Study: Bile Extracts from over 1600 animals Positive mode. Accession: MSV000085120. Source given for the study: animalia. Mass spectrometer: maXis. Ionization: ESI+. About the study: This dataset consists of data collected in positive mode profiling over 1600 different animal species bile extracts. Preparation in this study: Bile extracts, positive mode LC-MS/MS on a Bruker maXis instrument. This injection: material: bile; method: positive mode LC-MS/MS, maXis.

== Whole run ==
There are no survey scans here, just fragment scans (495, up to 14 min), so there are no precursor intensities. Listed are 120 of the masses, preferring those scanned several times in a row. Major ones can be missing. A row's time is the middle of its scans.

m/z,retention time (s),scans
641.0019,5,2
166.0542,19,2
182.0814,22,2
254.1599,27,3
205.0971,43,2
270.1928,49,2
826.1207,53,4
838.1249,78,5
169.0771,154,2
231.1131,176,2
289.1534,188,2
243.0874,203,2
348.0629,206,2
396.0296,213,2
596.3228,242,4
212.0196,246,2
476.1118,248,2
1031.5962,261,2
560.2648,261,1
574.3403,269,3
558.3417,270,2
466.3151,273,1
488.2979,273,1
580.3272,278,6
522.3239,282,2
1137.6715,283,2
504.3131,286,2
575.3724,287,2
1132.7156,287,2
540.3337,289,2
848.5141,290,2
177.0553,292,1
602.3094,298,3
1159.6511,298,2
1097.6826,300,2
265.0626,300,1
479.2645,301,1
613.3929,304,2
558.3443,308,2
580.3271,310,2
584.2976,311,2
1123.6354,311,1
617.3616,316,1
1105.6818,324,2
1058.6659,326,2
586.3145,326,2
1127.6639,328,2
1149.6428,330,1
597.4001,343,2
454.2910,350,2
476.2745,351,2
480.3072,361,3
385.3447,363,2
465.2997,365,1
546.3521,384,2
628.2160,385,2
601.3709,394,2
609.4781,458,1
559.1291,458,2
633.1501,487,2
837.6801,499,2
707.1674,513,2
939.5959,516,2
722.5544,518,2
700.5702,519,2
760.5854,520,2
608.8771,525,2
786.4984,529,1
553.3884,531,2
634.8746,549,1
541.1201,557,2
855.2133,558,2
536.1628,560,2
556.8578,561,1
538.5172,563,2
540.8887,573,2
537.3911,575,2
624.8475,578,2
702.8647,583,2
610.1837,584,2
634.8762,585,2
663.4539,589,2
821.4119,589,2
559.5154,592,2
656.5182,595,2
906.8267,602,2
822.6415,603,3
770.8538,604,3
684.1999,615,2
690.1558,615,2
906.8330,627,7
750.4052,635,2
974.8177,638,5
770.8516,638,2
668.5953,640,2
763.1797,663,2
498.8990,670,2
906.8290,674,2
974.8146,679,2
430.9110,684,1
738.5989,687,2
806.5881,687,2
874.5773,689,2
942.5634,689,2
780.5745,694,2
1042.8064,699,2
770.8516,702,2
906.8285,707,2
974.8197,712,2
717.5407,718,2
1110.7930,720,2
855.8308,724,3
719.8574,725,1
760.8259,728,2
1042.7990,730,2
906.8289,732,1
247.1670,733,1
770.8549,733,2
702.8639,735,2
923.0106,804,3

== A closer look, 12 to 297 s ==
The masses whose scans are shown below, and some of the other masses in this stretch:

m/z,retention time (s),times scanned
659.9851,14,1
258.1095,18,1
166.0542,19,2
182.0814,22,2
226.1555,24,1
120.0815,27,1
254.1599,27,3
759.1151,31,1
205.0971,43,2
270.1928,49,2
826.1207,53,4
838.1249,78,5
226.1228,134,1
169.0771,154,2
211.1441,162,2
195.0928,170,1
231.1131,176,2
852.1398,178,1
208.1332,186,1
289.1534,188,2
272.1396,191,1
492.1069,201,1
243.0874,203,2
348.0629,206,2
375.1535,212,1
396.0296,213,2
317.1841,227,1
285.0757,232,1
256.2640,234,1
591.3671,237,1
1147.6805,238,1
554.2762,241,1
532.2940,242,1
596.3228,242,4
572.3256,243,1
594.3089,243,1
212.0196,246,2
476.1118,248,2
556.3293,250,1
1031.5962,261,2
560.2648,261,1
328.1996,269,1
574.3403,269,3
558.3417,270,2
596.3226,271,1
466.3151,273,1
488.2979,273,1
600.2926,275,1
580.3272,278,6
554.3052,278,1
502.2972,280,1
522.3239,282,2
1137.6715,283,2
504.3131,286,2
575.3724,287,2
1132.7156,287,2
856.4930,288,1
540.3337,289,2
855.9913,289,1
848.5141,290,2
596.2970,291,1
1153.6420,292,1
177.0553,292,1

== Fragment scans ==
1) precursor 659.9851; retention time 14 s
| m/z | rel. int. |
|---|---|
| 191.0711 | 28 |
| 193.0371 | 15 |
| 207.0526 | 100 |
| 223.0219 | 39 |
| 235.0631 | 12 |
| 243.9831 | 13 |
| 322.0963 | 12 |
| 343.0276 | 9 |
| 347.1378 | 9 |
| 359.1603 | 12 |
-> Likely inorganic or metal-containing ion. A better scan would help confirm this.

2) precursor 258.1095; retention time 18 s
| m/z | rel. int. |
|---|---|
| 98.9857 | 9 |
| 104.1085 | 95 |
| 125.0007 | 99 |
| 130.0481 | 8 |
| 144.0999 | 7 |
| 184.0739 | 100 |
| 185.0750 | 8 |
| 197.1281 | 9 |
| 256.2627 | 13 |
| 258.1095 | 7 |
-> Composition C8H21NO6P+; not identified further. A better scan would help confirm this.
Assigned peaks:
m/z 258.1095 C8H21NO6P+ precursor
m/z 184.0739 C5H15NO4P+ (loss of C3H6O2)
m/z 130.0481 C5H8NO3+
m/z 125.0007 C2H6O4P+

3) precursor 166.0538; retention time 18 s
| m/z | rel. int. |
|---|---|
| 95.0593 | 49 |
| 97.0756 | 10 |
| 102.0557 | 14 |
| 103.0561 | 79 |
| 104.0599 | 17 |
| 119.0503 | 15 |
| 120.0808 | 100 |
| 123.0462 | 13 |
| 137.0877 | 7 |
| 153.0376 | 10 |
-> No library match. No confident formula. By mass alone: 102.0557 C4H8NO2+.

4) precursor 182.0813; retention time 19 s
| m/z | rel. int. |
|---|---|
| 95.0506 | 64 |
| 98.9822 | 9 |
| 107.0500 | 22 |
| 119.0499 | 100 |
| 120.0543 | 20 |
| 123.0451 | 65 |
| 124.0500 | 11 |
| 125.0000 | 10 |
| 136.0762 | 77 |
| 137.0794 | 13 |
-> C9H12NO3+; most likely C9H11NO3 as [M+H]+. No structure assigned. A better scan would help confirm this.
Assigned peaks:
m/z 136.0762 C8H10NO+ (loss of CH2O2)
m/z 123.0451 C7H7O2+ (loss of C2H5NO)
m/z 119.0499 C8H7O+ (loss of CH5NO2)
m/z 107.0500 C7H7O+ (loss of C2H5NO2)
Possible structures for C9H11NO3 [M+H]+ (probability):
Tyrosine, NC(Cc1ccc(O)cc1)C(=O)O 0.21
o-Tyrosine, NC(Cc1ccccc1O)C(=O)O 0.05
3-Hydroxyphenylalanine, NC(Cc1cccc(O)c1)C(=O)O 0.05
something else 0.69

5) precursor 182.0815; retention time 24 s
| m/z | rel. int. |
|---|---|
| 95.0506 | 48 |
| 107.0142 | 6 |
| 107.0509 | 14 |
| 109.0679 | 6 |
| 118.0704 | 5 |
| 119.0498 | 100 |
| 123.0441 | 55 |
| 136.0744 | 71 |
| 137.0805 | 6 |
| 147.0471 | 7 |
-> [M+H]+ of C9H11NO3, probably Tyrosine, NC(Cc1ccc(O)cc1)C(=O)O. Likely class: Carboxylic acids and derivatives. A better scan would help confirm this.
Assigned peaks:
m/z 136.0744 C8H10NO+ tyrosine immonium
m/z 123.0441 C7H7O2+ (loss of C2H5NO)
m/z 119.0498 C8H7O+ (loss of CH5NO2)
Possible structures for C9H11NO3 [M+H]+ (probability):
Tyrosine, NC(Cc1ccc(O)cc1)C(=O)O 0.87
something else 0.13

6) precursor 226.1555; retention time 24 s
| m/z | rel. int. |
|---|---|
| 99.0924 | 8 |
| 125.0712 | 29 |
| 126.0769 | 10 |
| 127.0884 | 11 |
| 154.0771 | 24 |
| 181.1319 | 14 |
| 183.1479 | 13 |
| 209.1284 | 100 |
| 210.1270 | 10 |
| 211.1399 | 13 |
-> C11H20N3O2+; most likely C11H19N3O2 as [M+H]+. No structure assigned. Likely class: Carboxylic acids and derivatives.
Assigned peaks:
m/z 209.1284 C11H17N2O2+ (loss of NH3)
m/z 183.1479 C10H19N2O+ (loss of HNCO)
m/z 181.1319 C10H17N2O+ (loss of CH3NO)
m/z 125.0712 C6H9N2O+
m/z 99.0924 C5H11N2+
Possible structures for C11H19N3O2 [M+H]+ (probability):
NCCCCC1NC(=O)C2CCCN2C1=O 0.39
something else 0.61

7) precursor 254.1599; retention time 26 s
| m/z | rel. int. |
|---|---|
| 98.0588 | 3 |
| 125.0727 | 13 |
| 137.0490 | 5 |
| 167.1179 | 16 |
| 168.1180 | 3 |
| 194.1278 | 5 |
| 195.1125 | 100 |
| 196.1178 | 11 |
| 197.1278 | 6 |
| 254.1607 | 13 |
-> Tentatively Verpacamide A, NC(N)=NCCCC1NC(=O)C2CCCN2C1=O or a related isomer (C11H19N5O2, [M+H]+). Likely class: Carboxylic acids and derivatives.
Assigned peaks:
m/z 254.1607 C11H20N5O2+ precursor
m/z 197.1278 C10H17N2O2+ (loss of CH3N3)
m/z 195.1125 C10H15N2O2+ (loss of CH5N3)
m/z 194.1278 C10H16N3O+ (loss of CH4N2O)
m/z 167.1179 C9H15N2O+ (loss of C2H5N3O)

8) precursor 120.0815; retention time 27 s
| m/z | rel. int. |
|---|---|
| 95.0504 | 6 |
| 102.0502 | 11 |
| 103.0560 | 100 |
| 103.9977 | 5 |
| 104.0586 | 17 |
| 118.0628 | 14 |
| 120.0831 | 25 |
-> Ion formula probably C8H10N+. A better scan would help confirm this.

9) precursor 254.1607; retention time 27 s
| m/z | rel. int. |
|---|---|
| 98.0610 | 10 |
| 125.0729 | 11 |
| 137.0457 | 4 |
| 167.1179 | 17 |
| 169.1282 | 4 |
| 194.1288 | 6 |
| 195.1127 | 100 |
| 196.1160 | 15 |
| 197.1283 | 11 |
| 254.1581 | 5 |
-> Tentatively Verpacamide A, NC(N)=NCCCC1NC(=O)C2CCCN2C1=O or a related isomer (C11H19N5O2, [M+H]+). Likely class: Carboxylic acids and derivatives.
Assigned peaks:
m/z 254.1581 C11H20N5O2+ precursor
m/z 197.1283 C10H17N2O2+ (loss of CH3N3)
m/z 195.1127 C10H15N2O2+ (loss of CH5N3)
m/z 194.1288 C10H16N3O+ (loss of CH4N2O)
m/z 167.1179 C9H15N2O+ (loss of C2H5N3O)
m/z 98.0610 C5H8NO+

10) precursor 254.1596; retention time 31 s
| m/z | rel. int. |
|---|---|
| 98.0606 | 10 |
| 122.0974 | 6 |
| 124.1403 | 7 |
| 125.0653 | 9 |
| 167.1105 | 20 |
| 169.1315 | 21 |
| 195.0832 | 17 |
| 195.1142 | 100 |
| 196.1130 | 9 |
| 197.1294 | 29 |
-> Tentatively Verpacamide A, NC(N)=NCCCC1NC(=O)C2CCCN2C1=O or a related isomer (C11H19N5O2, [M+H]+). A better scan would help confirm this.
Assigned peaks:
m/z 197.1294 C10H17N2O2+ (loss of CH3N3)
m/z 195.1142 C10H15N2O2+ (loss of CH5N3)
m/z 122.0974 C8H12N+
m/z 98.0606 C5H8NO+

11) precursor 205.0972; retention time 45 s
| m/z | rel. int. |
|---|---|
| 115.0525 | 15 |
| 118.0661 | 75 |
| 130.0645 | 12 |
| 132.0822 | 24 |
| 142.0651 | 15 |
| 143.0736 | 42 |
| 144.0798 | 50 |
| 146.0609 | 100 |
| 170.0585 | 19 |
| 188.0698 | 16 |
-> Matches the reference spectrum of Tryptophan. Formula C11H12N2O2, ion [M+H]+, structure NC(Cc1c[nH]c2ccccc12)C(=O)O. (Organoheterocyclic compounds / Indoles and derivatives).
Assigned peaks:
m/z 188.0698 C11H10NO2+ (loss of NH3)
m/z 170.0585 C11H8NO+ (loss of H2O + NH3)
m/z 146.0609 C9H8NO+ (loss of C2H5NO)
m/z 144.0798 C10H10N+ (loss of CH3NO2)
m/z 142.0651 C10H8N+ (loss of CH5NO2)
m/z 130.0645 C9H8N+ indolylmethyl (quinolinium)
m/z 118.0661 C8H8N+ (piece *c1c[nH]c2ccccc12)
m/z 115.0525 C9H7+ (loss of C2H6N2O2)

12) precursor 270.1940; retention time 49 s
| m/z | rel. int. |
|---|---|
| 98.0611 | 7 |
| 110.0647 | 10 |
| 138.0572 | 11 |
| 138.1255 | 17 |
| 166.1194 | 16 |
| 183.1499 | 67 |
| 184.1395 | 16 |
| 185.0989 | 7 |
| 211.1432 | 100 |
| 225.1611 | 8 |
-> Tentatively cyclo(L-Leu-Arg), CC(C)CC1NC(=O)C(CCCNC(=N)N)NC1=O or a related isomer (C12H23N5O2, [M+H]+). Likely class: Carboxylic acids and derivatives. A better scan would help confirm this.
Assigned peaks:
m/z 211.1432 C11H19N2O2+ (loss of CH5N3)
m/z 183.1499 C10H19N2O+ (loss of C2H5N3O)
m/z 98.0611 C5H8NO+
Possible structures for C12H23N5O2 [M+H]+ (probability):
cyclo(L-Leu-Arg), CC(C)CC1NC(=O)C(CCCNC(=N)N)NC1=O 0.35
CCC(C)C1NC(=O)C(CCCNC(=N)N)NC1=O (in silico) 0.05
something else 0.60

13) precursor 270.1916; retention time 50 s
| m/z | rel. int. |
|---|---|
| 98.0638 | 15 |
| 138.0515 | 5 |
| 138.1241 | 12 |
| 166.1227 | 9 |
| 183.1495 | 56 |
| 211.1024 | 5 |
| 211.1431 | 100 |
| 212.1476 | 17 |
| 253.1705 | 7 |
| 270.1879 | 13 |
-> Tentatively cyclo(L-Leu-Arg), CC(C)CC1NC(=O)C(CCCNC(=N)N)NC1=O or a related isomer (C12H23N5O2, [M+H]+). Likely class: Carboxylic acids and derivatives.
Assigned peaks:
m/z 211.1431 C11H19N2O2+ (loss of CH5N3)
m/z 183.1495 C10H19N2O+ (loss of C2H5N3O)
m/z 166.1227 C10H16NO+
Possible structures for C12H23N5O2 [M+H]+ (probability):
cyclo(L-Leu-Arg), CC(C)CC1NC(=O)C(CCCNC(=N)N)NC1=O 0.43
CCC(C)C1NC(=O)C(CCCNC(=N)N)NC1=O (in silico) 0.06
something else 0.51

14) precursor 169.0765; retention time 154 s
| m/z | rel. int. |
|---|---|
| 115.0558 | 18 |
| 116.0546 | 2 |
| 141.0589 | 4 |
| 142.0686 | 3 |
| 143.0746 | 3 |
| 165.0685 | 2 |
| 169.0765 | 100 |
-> Composition C11H9N2+; not identified further. A better scan would help confirm this.

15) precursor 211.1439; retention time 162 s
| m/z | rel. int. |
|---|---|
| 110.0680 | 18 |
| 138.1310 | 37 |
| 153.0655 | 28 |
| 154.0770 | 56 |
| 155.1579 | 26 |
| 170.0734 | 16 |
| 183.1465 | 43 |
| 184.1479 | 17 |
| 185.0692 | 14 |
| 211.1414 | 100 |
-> Ion formula probably C11H19N2O2+.

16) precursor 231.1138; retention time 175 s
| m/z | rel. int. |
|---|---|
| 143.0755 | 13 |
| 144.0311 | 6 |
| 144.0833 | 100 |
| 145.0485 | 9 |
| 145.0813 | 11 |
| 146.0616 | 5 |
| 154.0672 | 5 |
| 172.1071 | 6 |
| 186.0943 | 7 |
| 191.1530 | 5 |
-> Ion formula probably C13H15N2O2+. A better scan would help confirm this. Much of the strong signal is not assigned to this ion.

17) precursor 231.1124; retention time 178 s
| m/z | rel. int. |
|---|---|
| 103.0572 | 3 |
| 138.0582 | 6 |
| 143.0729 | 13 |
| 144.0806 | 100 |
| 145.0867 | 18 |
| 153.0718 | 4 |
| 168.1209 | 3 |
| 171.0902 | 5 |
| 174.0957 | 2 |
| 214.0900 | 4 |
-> C13H15N2O2+; most likely C13H14N2O2 as [M+H]+. No structure assigned. A better scan would help confirm this.
Assigned peaks:
m/z 171.0902 C11H11N2+ (loss of C2H4O2)
m/z 144.0806 C10H10N+ (loss of C3H5NO2)

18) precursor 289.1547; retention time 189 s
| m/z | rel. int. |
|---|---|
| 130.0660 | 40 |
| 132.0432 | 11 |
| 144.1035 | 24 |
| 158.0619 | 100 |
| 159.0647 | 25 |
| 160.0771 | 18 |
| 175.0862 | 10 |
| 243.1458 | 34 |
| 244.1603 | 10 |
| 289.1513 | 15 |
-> Composition C16H21N2O3+; not identified further. A better scan would help confirm this. Much of the strong signal is not assigned to this ion.

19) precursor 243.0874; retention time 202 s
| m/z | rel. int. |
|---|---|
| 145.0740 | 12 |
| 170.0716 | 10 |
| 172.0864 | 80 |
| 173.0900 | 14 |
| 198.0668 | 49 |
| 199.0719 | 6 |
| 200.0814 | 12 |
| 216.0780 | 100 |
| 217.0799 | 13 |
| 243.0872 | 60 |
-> [M+H]+ of lumichrome (C12H10N4O2); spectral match. Cc1cc2nc3[nH]c(=O)[nH]c(=O)c3nc2cc1C. (Organoheterocyclic compounds / Pteridines and derivatives).
Assigned peaks:
m/z 243.0872 C12H11N4O2+ precursor
m/z 216.0780 C11H10N3O2+ (loss of HCN)
m/z 200.0814 C11H10N3O+ (loss of HNCO)
m/z 198.0668 C11H8N3O+ (loss of CH3NO)
m/z 172.0864 C10H10N3+ (loss of C2HNO2)
m/z 170.0716 C10H8N3+ (loss of C2H3NO2)

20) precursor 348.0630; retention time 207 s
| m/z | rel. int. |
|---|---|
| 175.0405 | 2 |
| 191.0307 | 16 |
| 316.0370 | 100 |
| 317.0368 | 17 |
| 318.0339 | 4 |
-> Tentatively COC(=O)Nc1nc2ccc(S(=O)(=O)c3ccc(O)cc3)cc2[nH]1 (C15H13N3O5S, [M+H]+). Likely class: Benzimidazoles.
Assigned peaks:
m/z 316.0370 C14H10N3O4S+ (loss of CH4O)
Possible structures for C15H13N3O5S [M+H]+ (probability):
COC(=O)Nc1nc2ccc(S(=O)(=O)c3ccc(O)cc3)cc2[nH]1 0.65
something else 0.35

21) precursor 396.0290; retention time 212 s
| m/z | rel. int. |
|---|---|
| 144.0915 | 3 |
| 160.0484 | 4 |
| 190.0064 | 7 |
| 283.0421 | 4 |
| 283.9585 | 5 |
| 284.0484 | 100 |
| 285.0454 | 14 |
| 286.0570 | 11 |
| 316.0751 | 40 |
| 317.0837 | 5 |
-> Ion formula probably C15H14N3O6S2+.
Assigned peaks:
m/z 316.0751 C15H14N3O3S+ (loss of SO3)
m/z 284.0484 C14H10N3O2S+

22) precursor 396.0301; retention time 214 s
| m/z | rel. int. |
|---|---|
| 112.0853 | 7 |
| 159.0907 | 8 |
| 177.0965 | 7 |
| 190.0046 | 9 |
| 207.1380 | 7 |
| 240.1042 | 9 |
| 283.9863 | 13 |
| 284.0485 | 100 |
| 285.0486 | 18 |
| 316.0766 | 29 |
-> Ion formula probably C15H14N3O6S2+. A better scan would help confirm this.
Assigned peaks:
m/z 316.0766 C15H14N3O3S+ (loss of SO3)
m/z 285.0486 C14H9N2O5+
m/z 284.0485 C14H10N3O2S+
m/z 159.0907 C10H11N2+

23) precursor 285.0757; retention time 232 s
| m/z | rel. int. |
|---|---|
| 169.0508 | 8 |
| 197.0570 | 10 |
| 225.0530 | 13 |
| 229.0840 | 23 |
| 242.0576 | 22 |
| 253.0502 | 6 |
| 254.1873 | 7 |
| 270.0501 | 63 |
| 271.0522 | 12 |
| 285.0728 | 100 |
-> C16H13O5+; most likely C16H12O5 as [M+H]+. No structure assigned.
Assigned peaks:
m/z 285.0728 C16H13O5+ precursor
m/z 253.0502 C15H9O4+ (loss of CH4O)
m/z 229.0840 C14H13O3+ (loss of C2O2)
m/z 225.0530 C14H9O3+ (loss of C2H4O2)
m/z 169.0508 C8H9O4+

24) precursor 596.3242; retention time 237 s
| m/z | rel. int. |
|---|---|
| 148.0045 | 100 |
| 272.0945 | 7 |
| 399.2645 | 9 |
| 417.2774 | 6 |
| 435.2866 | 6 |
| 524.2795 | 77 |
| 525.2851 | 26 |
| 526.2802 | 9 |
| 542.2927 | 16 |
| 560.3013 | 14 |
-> Level 3: C29H51NO8S | [M+Na]+ | CC(CCC(O)C(C)C(=O)NCCS(=O)(=O)O)C1CCC2C3C(O)CC4CC(O)CCC4(C)C3CC(O)C12C or isomer

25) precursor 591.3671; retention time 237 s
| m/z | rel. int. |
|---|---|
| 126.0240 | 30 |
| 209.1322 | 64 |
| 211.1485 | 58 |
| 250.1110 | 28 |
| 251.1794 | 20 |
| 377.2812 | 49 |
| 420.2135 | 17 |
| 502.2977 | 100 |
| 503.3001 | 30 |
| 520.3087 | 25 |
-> Elutes with scan 24, and the two masses fit one molecule, C29H51NO8S, as [M+Na]+ there and [M+NH4]+ here. Tentatively CC(CCC(O)C(C)C(=O)NCCS(=O)(=O)O)C1CCC2C3C(O)CC4CC(O)CCC4(C)C3CC(O)C12C or a related isomer (C29H51NO8S, [M+NH4]+). Likely class: Steroids and steroid derivatives.
Assigned peaks:
m/z 520.3087 C29H46NO5S+
m/z 502.2977 C29H44NO4S+
m/z 250.1110 C10H20NO4S+
m/z 211.1485 C16H19+

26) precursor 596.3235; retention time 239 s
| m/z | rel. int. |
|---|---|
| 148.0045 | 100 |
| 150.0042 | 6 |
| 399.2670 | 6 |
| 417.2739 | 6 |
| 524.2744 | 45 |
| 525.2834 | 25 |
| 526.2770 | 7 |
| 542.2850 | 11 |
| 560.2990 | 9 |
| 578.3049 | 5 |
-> C29H51NNaO8S+; most likely C29H51NO8S as [M+Na]+. No structure assigned. Likely class: Steroids and steroid derivatives.
Assigned peaks:
m/z 150.0042 C3H4NO6+
m/z 148.0045 C2H7NNaO3S+

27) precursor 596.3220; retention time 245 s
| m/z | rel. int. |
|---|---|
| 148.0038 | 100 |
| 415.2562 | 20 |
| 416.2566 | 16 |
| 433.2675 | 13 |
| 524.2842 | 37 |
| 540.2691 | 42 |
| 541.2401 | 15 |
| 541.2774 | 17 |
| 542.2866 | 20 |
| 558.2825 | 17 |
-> Ion formula probably C29H51NNaO8S+. Likely class: Steroids and steroid derivatives.

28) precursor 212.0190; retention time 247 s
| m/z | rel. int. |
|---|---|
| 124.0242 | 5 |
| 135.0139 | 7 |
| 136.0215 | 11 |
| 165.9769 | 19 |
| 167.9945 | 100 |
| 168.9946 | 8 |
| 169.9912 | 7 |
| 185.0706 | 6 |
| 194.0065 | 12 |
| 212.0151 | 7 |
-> [M+H]+ of C9H9NOS2, probably 2-(1,3-benzothiazol-2-ylsulfanyl)ethanol, OCCSc1nc2ccccc2s1. Likely class: Benzothiazoles.
Assigned peaks:
m/z 167.9945 C7H6NS2+ (loss of C2H4O)
m/z 165.9769 C7H4NS2+ (loss of C2H6O)
m/z 136.0215 C7H6NS+ (piece *c1nc2ccccc2s1)
Possible structures for C9H9NOS2 [M+H]+ (probability):
2-(1,3-benzothiazol-2-ylsulfanyl)ethanol, OCCSc1nc2ccccc2s1 0.72
1-(1,3-benzothiazol-2-ylsulfanyl)ethanol, CC(O)Sc1nc2ccccc2s1 0.03
2-(2,1-benzothiazol-3-ylsulfanyl)ethanol, OCCSc1snc2ccccc12 0.03
something else 0.22

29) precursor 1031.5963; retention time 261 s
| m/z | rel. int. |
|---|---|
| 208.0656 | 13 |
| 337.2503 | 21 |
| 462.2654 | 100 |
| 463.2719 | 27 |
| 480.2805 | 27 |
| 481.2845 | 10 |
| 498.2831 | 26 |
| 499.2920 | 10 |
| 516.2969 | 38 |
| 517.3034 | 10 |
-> Composition C52H91N2O14S2+; not identified further. Likely class: Steroids and steroid derivatives.

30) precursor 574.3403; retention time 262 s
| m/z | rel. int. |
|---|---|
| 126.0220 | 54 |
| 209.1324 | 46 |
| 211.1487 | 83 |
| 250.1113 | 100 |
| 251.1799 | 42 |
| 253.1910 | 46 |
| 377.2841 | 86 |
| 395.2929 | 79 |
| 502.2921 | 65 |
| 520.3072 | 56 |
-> C29H52NO8S+; most likely C29H51NO8S as [M+H]+. No structure assigned. Likely class: Steroids and steroid derivatives.
Assigned peaks:
m/z 520.3072 C29H46NO5S+ (loss of 3 H2O)
m/z 395.2929 C27H39O2+
m/z 251.1799 C19H23+
m/z 250.1113 C10H20NO4S+
m/z 211.1487 C16H19+
m/z 209.1324 C16H17+
m/z 126.0220 C2H8NO3S+

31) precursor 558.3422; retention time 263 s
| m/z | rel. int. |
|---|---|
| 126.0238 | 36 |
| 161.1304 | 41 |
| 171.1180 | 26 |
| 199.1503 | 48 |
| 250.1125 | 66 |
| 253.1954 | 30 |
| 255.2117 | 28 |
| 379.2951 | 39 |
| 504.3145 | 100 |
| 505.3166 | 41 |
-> Ion formula probably C29H52NO7S+. Likely class: Steroids and steroid derivatives.
Assigned peaks:
m/z 504.3145 C29H46NO4S+ (loss of 3 H2O)
m/z 253.1954 C19H25+
m/z 250.1125 C10H20NO4S+
m/z 199.1503 C12H23S+
m/z 171.1180 C13H15+
Possible structures for C29H51NO7S [M+H]+ (probability):
CC(CCCC(C)C1CCC2C3C(O)CC4CC(O)CCC4(C)C3CC(O)C12C)C(=O)NCCS(=O)(=O)O 0.21
CC(CCCC(C)C1CCC2C3C(O)CC4CC(O)CC(O)C4(C)C3CCC12C)C(=O)NCCS(=O)(=O)O 0.06
CC(C)C(CS(=O)(=O)O)NC(=O)CCC(C)C1CCC2C3C(O)CC4CC(O)CCC4(C)C3CC(O)C12C 0.04
CC(CCCC(C)C1C(O)CC2C3C(O)CC4CC(O)CCC4(C)C3CCC21C)C(=O)NCCS(=O)(=O)O (in silico) 0.04
something else 0.65

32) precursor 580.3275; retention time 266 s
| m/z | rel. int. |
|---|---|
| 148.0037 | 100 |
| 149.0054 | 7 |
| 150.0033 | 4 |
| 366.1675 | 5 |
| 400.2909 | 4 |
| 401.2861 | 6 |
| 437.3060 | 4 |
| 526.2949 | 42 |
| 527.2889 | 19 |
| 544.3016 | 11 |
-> C29H51NNaO7S+; most likely C29H51NO7S as [M+Na]+. No structure assigned. Likely class: Steroids and steroid derivatives.
Assigned peaks:
m/z 366.1675 C17H29NNaO4S+

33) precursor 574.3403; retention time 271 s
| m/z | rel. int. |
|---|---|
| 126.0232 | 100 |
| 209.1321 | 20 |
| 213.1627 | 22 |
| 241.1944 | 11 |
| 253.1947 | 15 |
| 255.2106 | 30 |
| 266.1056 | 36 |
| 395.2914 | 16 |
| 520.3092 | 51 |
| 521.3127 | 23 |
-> C29H52NO8S+; most likely C29H51NO8S as [M+H]+. No structure assigned. Likely class: Steroids and steroid derivatives.
Assigned peaks:
m/z 520.3092 C29H46NO5S+ (loss of 3 H2O)
m/z 395.2914 C27H39O2+
m/z 266.1056 C10H20NO5S+
m/z 255.2106 C19H27+
m/z 253.1947 C19H25+
m/z 241.1944 C18H25+
m/z 213.1627 C16H21+
m/z 209.1321 C16H17+
m/z 126.0232 C2H8NO3S+
Possible structures for C29H51NO8S [M+H]+ (probability):
CC(CCCC(C)C1CC(O)C2C3CC(O)C4(O)CC(O)CCC4(C)C3CCC12C)C(=O)NCCS(=O)(=O)O 0.07
CC(CCC(O)C(C)C1C(O)CC2C3C(O)CC4CC(O)CCC4(C)C3CCC21C)C(=O)NCCS(=O)(=O)O (in silico) 0.05
something else 0.88

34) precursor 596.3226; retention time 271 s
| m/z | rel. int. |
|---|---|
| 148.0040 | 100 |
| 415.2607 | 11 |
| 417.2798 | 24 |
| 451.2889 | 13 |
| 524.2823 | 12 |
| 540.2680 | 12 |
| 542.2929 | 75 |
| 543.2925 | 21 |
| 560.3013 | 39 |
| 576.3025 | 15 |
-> Appears at about the same time as scan 30, and together they fit one molecule, C29H51NO8S, as [M+H]+ there and [M+Na]+ here. Tentatively CC(CCC(O)C(C)C(=O)NCCS(=O)(=O)O)C1CCC2C3C(O)CC4CC(O)CCC4(C)C3CC(O)C12C or a related isomer (C29H51NO8S, [M+Na]+). Likely class: Steroids and steroid derivatives.

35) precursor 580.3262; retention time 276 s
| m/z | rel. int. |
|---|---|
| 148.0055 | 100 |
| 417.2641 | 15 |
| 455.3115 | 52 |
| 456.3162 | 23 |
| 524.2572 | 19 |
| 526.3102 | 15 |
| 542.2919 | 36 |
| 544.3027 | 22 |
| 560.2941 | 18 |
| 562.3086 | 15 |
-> Ion formula probably C29H51NNaO7S+. Likely class: Steroids and steroid derivatives.
Assigned peaks:
m/z 148.0055 C4H6NO3S+

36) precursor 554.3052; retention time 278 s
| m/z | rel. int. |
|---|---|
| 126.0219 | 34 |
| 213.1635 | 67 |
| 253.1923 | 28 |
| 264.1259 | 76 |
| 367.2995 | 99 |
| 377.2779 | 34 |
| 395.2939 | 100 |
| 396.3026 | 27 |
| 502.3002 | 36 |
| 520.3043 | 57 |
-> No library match. No confident formula.

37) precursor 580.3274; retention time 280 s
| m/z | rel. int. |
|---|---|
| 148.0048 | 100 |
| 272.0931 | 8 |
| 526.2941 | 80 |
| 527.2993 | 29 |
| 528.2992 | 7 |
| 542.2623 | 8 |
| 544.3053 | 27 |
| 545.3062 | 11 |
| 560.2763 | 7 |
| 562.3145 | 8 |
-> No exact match. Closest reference: (((3a,7a,14a)-3,7,14-trihydroxy-24-oxocholan-24-yl)amino)ethanesulfonic acid, CC(CCC(=O)NCCS(=O)(=O)O)C1CCC2(O)C3C(O)CC4CC(O)CCC4(C)C3CCC12C ([M+Na]+ 538.2809), shifted by +42.0470 (+C3H6). So [M+Na]+ of C29H51NO7S. The link is tentative.
Assigned peaks:
m/z 562.3145 C29H49NNaO6S+ (loss of H2O)

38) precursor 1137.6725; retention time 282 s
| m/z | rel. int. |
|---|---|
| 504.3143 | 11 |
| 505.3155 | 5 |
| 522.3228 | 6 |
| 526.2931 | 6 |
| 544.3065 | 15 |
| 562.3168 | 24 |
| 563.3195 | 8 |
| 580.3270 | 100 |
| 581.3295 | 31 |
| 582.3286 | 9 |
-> This mass peaks at the same time as that of scan 32, and the two masses fit one molecule, C29H51NO7S, as [M+Na]+ there and [2M+Na]+ here. The ion is then C58H102N2NaO14S2+.

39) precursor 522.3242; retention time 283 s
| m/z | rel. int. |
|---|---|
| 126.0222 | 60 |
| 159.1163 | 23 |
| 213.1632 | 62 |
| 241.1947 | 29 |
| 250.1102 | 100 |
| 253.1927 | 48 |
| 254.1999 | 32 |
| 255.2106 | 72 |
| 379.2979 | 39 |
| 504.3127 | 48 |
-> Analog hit: a known compound | CC(CCC(=O)NCCS(=O)(=O)O)C1C(O)CC2C3C(O)CC4CC(O)CCC4(C)C3CCC21C | [M+H-2H2O]+ | delta +42.0470 | +C3H6. Ion formula C29H48NO5S+. The formula is firmer than the structure.
Assigned peaks:
m/z 504.3127 C29H46NO4S+ (loss of H2O)
m/z 379.2979 C27H39O+
m/z 255.2106 C19H27+
m/z 253.1927 C19H25+
m/z 250.1102 C10H20NO4S+
m/z 241.1947 C18H25+
m/z 213.1632 C16H21+
m/z 159.1163 C12H15+
m/z 126.0222 C2H8NO3S+

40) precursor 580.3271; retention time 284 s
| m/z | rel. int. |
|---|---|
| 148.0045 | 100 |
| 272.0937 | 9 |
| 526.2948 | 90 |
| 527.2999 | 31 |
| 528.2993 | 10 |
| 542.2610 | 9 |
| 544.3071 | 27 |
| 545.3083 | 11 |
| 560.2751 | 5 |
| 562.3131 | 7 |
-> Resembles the [M+Na]+ spectrum of (((3a,7a,14a)-3,7,14-trihydroxy-24-oxocholan-24-yl)amino)ethanesulfonic acid (CC(CCC(=O)NCCS(=O)(=O)O)C1CCC2(O)C3C(O)CC4CC(O)CCC4(C)C3CCC12C, m/z 538.2809); the precursor differs by +C3H6. Ion C29H51NNaO7S+, neutral C29H51NO7S. The link is tentative.
Assigned peaks:
m/z 562.3131 C29H49NNaO6S+ (loss of H2O)

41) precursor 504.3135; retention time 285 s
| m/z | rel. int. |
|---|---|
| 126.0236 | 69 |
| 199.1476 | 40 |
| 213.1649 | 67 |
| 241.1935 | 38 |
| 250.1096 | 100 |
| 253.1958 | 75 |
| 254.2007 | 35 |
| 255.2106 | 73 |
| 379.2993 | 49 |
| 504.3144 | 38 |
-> Ion formula probably C29H46NO4S+. Possibly formed in the source.
Assigned peaks:
m/z 504.3144 C29H46NO4S+ precursor
m/z 255.2106 C19H27+
m/z 250.1096 C10H20NO4S+
m/z 241.1935 C18H25+
m/z 199.1476 C15H19+

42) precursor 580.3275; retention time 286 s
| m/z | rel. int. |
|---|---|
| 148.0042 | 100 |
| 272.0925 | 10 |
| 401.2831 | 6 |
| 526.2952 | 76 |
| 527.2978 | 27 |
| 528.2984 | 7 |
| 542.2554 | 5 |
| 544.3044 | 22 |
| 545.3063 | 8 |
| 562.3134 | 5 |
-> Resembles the [M+Na]+ spectrum of (((3a,7a,14a)-3,7,14-trihydroxy-24-oxocholan-24-yl)amino)ethanesulfonic acid (CC(CCC(=O)NCCS(=O)(=O)O)C1CCC2(O)C3C(O)CC4CC(O)CCC4(C)C3CCC12C, m/z 538.2809); the precursor differs by +C3H6. Ion C29H51NNaO7S+, neutral C29H51NO7S. The scaffold is a hypothesis.
Assigned peaks:
m/z 562.3134 C29H49NNaO6S+ (loss of H2O)

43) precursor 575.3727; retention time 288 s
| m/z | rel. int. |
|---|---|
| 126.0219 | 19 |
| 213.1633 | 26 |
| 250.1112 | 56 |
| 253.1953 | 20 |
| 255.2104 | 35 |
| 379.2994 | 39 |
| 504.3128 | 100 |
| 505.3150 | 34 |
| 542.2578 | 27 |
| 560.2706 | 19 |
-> Tentatively CC(CCCC(C)C1CCC2C3C(O)CC4CC(O)CCC4(C)C3CC(O)C12C)C(=O)NCCS(=O)(=O)O or a related isomer (C29H51NO7S, [M+NH4]+). Likely class: Steroids and steroid derivatives.
Assigned peaks:
m/z 504.3128 C29H46NO4S+
m/z 255.2104 C19H27+
m/z 253.1953 C19H25+
m/z 250.1112 C10H20NO4S+
m/z 213.1633 C16H21+
m/z 126.0219 C2H8NO3S+
Possible structures for C29H51NO7S [M+NH4]+ (probability):
CC(CCCC(C)C1CCC2C3C(O)CC4CC(O)CCC4(C)C3CC(O)C12C)C(=O)NCCS(=O)(=O)O 0.15
CC(CCCC(C)C1C(O)CC2C3C(O)CC4CC(O)CCC4(C)C3CCC21C)C(=O)NCCS(=O)(=O)O (in silico) 0.05
something else 0.80

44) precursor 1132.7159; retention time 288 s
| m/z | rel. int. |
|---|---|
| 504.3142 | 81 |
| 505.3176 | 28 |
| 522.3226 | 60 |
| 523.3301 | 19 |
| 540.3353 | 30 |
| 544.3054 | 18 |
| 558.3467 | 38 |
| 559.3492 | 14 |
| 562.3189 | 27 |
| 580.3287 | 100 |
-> Comes out with scan 43, and the two masses fit one molecule, C29H51NO7S, as [M+NH4]+ there and [2M+NH4]+ here. The ion is then C58H106N3O14S2+.

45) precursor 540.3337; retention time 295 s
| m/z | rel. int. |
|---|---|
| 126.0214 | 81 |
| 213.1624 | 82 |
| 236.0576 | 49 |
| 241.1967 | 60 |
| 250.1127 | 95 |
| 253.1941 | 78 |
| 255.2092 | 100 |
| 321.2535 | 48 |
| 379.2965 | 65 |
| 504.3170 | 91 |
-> Comes out with scan 43, and the two masses fit one molecule, C29H51NO7S, as [M+NH4]+ there and [M+H-H2O]+ here. The ion is then C29H50NO6S+.
Assigned peaks:
m/z 504.3170 C29H46NO4S+ (loss of 2 H2O)
m/z 379.2965 C27H39O+
m/z 255.2092 C19H27+
m/z 253.1941 C19H25+
m/z 236.0576 C8H14NO5S+
m/z 213.1624 C16H21+
m/z 126.0214 C2H8NO3S+

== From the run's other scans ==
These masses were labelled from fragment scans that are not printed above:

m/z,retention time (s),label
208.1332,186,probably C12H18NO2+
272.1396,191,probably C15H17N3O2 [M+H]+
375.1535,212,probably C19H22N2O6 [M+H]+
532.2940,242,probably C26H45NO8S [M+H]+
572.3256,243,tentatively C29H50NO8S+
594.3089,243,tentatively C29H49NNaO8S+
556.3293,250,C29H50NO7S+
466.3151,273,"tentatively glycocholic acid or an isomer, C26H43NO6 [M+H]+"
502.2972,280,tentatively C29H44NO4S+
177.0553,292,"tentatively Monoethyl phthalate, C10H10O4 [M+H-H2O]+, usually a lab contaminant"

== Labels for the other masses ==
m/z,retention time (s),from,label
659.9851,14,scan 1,probably an inorganic or metal-containing ion
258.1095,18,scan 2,probably C8H21NO6P+
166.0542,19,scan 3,not assigned
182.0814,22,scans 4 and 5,"likely Tyrosine, C9H11NO3 [M+H]+"
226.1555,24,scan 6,probably C11H19N3O2 [M+H]+
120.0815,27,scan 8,tentatively C8H10N+
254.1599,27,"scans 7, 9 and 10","tentatively Verpacamide A or an isomer, C11H19N5O2 [M+H]+"
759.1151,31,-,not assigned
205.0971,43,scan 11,"putatively Tryptophan, C11H12N2O2 [M+H]+"
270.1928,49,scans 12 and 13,"tentatively cyclo(L-Leu-Arg) or an isomer, C12H23N5O2 [M+H]+"
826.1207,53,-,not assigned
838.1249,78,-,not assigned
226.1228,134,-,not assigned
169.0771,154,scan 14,probably C11H9N2+
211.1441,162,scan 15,tentatively C11H19N2O2+
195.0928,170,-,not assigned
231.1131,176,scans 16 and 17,probably C13H14N2O2 [M+H]+
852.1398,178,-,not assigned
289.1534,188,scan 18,probably C16H21N2O3+ (the spectrum may be mixed)
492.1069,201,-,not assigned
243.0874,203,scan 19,"putatively lumichrome, C12H10N4O2 [M+H]+"
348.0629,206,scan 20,"tentatively COC(=O)Nc1nc2ccc(S(=O)(=O)c3ccc(O)cc3)cc2[nH]1, C15H13N3O5S [M+H]+"
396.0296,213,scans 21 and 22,tentatively C15H14N3O6S2+
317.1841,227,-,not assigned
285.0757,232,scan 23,probably C16H12O5 [M+H]+
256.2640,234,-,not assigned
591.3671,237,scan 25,"tentatively CC(CCC(O)C(C)C(=O)NCCS(=O)(=O)O)C1CCC2C3C(O)CC4CC(O)CCC4(C)C3CC(O)C12C or an isomer, C29H51NO8S [M+NH4]+"
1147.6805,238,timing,probably [2M+H]+ of the molecule that gives 591.3671 (C29H51NO8S)
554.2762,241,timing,probably [M+Na]+ of the molecule that gives 532.2940 (C26H45NO8S)
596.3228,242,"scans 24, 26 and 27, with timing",probably [M+Na]+ of the molecule that gives 591.3671 (C29H51NO8S)
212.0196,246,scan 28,"likely 2-(1,3-benzothiazol-2-ylsulfanyl)ethanol, C9H9NOS2 [M+H]+, usually a lab contaminant"
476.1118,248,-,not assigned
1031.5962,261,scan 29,C52H91N2O14S2+
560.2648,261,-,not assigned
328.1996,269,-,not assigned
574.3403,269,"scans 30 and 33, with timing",probably [M+H]+ of the molecule that gives 596.3226 (C29H51NO8S)
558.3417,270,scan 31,tentatively C29H52NO7S+
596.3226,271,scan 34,"tentatively CC(CCC(O)C(C)C(=O)NCCS(=O)(=O)O)C1CCC2C3C(O)CC4CC(O)CCC4(C)C3CC(O)C12C or an isomer, C29H51NO8S [M+Na]+"
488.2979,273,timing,probably [M+Na]+ of the molecule that gives 466.3151 (tentatively glycocholic acid or an isomer)
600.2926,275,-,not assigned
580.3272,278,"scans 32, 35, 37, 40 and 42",probably C29H51NO7S [M+Na]+
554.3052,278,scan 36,not assigned
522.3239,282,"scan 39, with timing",probably [M+H-2H2O]+ of the molecule that gives 575.3724 (C29H51NO7S)
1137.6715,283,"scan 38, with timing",probably [2M+Na]+ of the molecule that gives 575.3724 (C29H51NO7S)
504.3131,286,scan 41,tentatively C29H46NO4S+
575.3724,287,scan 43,"tentatively CC(CCCC(C)C1CCC2C3C(O)CC4CC(O)CCC4(C)C3CC(O)C12C)C(=O)NCCS(=O)(=O)O or an isomer, C29H51NO7S [M+NH4]+"
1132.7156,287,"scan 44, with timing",probably [2M+NH4]+ of the molecule that gives 575.3724 (C29H51NO7S)
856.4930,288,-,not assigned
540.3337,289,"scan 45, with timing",probably [M+H-H2O]+ of the molecule that gives 575.3724 (C29H51NO7S)
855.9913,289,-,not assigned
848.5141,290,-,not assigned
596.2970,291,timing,probably [M+K]+ of the molecule that gives 575.3724 (C29H51NO7S)
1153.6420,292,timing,probably [2M+K]+ of the molecule that gives 575.3724 (C29H51NO7S)

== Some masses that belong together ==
- At 237 s, 3 masses probably come from one molecule, tentatively CC(CCC(O)C(C)C(=O)NCCS(=O)(=O)O)C1CCC2C3C(O)CC4CC(O)CCC4(C)C3CC(O)C12C or an isomer (C29H51NO8S): 591.3671 [M+NH4]+, 596.3228 [M+Na]+ and 1147.6805 [2M+H]+.
- At 242 s, 2 masses probably come from one molecule, C26H45NO8S: 532.2940 [M+H]+ and 554.2762 [M+Na]+.
- At 271 s, 2 masses probably come from one molecule, tentatively CC(CCC(O)C(C)C(=O)NCCS(=O)(=O)O)C1CCC2C3C(O)CC4CC(O)CCC4(C)C3CC(O)C12C or an isomer (C29H51NO8S): 596.3226 [M+Na]+ and 574.3403 [M+H]+.
- At 273 s, 2 masses probably come from one molecule, tentatively glycocholic acid or an isomer (C26H43NO6): 466.3151 [M+H]+ and 488.2979 [M+Na]+.
- At 287 s, 7 masses probably come from one molecule, tentatively CC(CCCC(C)C1CCC2C3C(O)CC4CC(O)CCC4(C)C3CC(O)C12C)C(=O)NCCS(=O)(=O)O or an isomer (C29H51NO7S): 575.3724 [M+NH4]+, 596.2970 [M+K]+, 540.3337 [M+H-H2O]+, 522.3239 [M+H-2H2O]+, 1137.6715 [2M+Na]+, 1132.7156 [2M+NH4]+ and 1153.6420 [2M+K]+.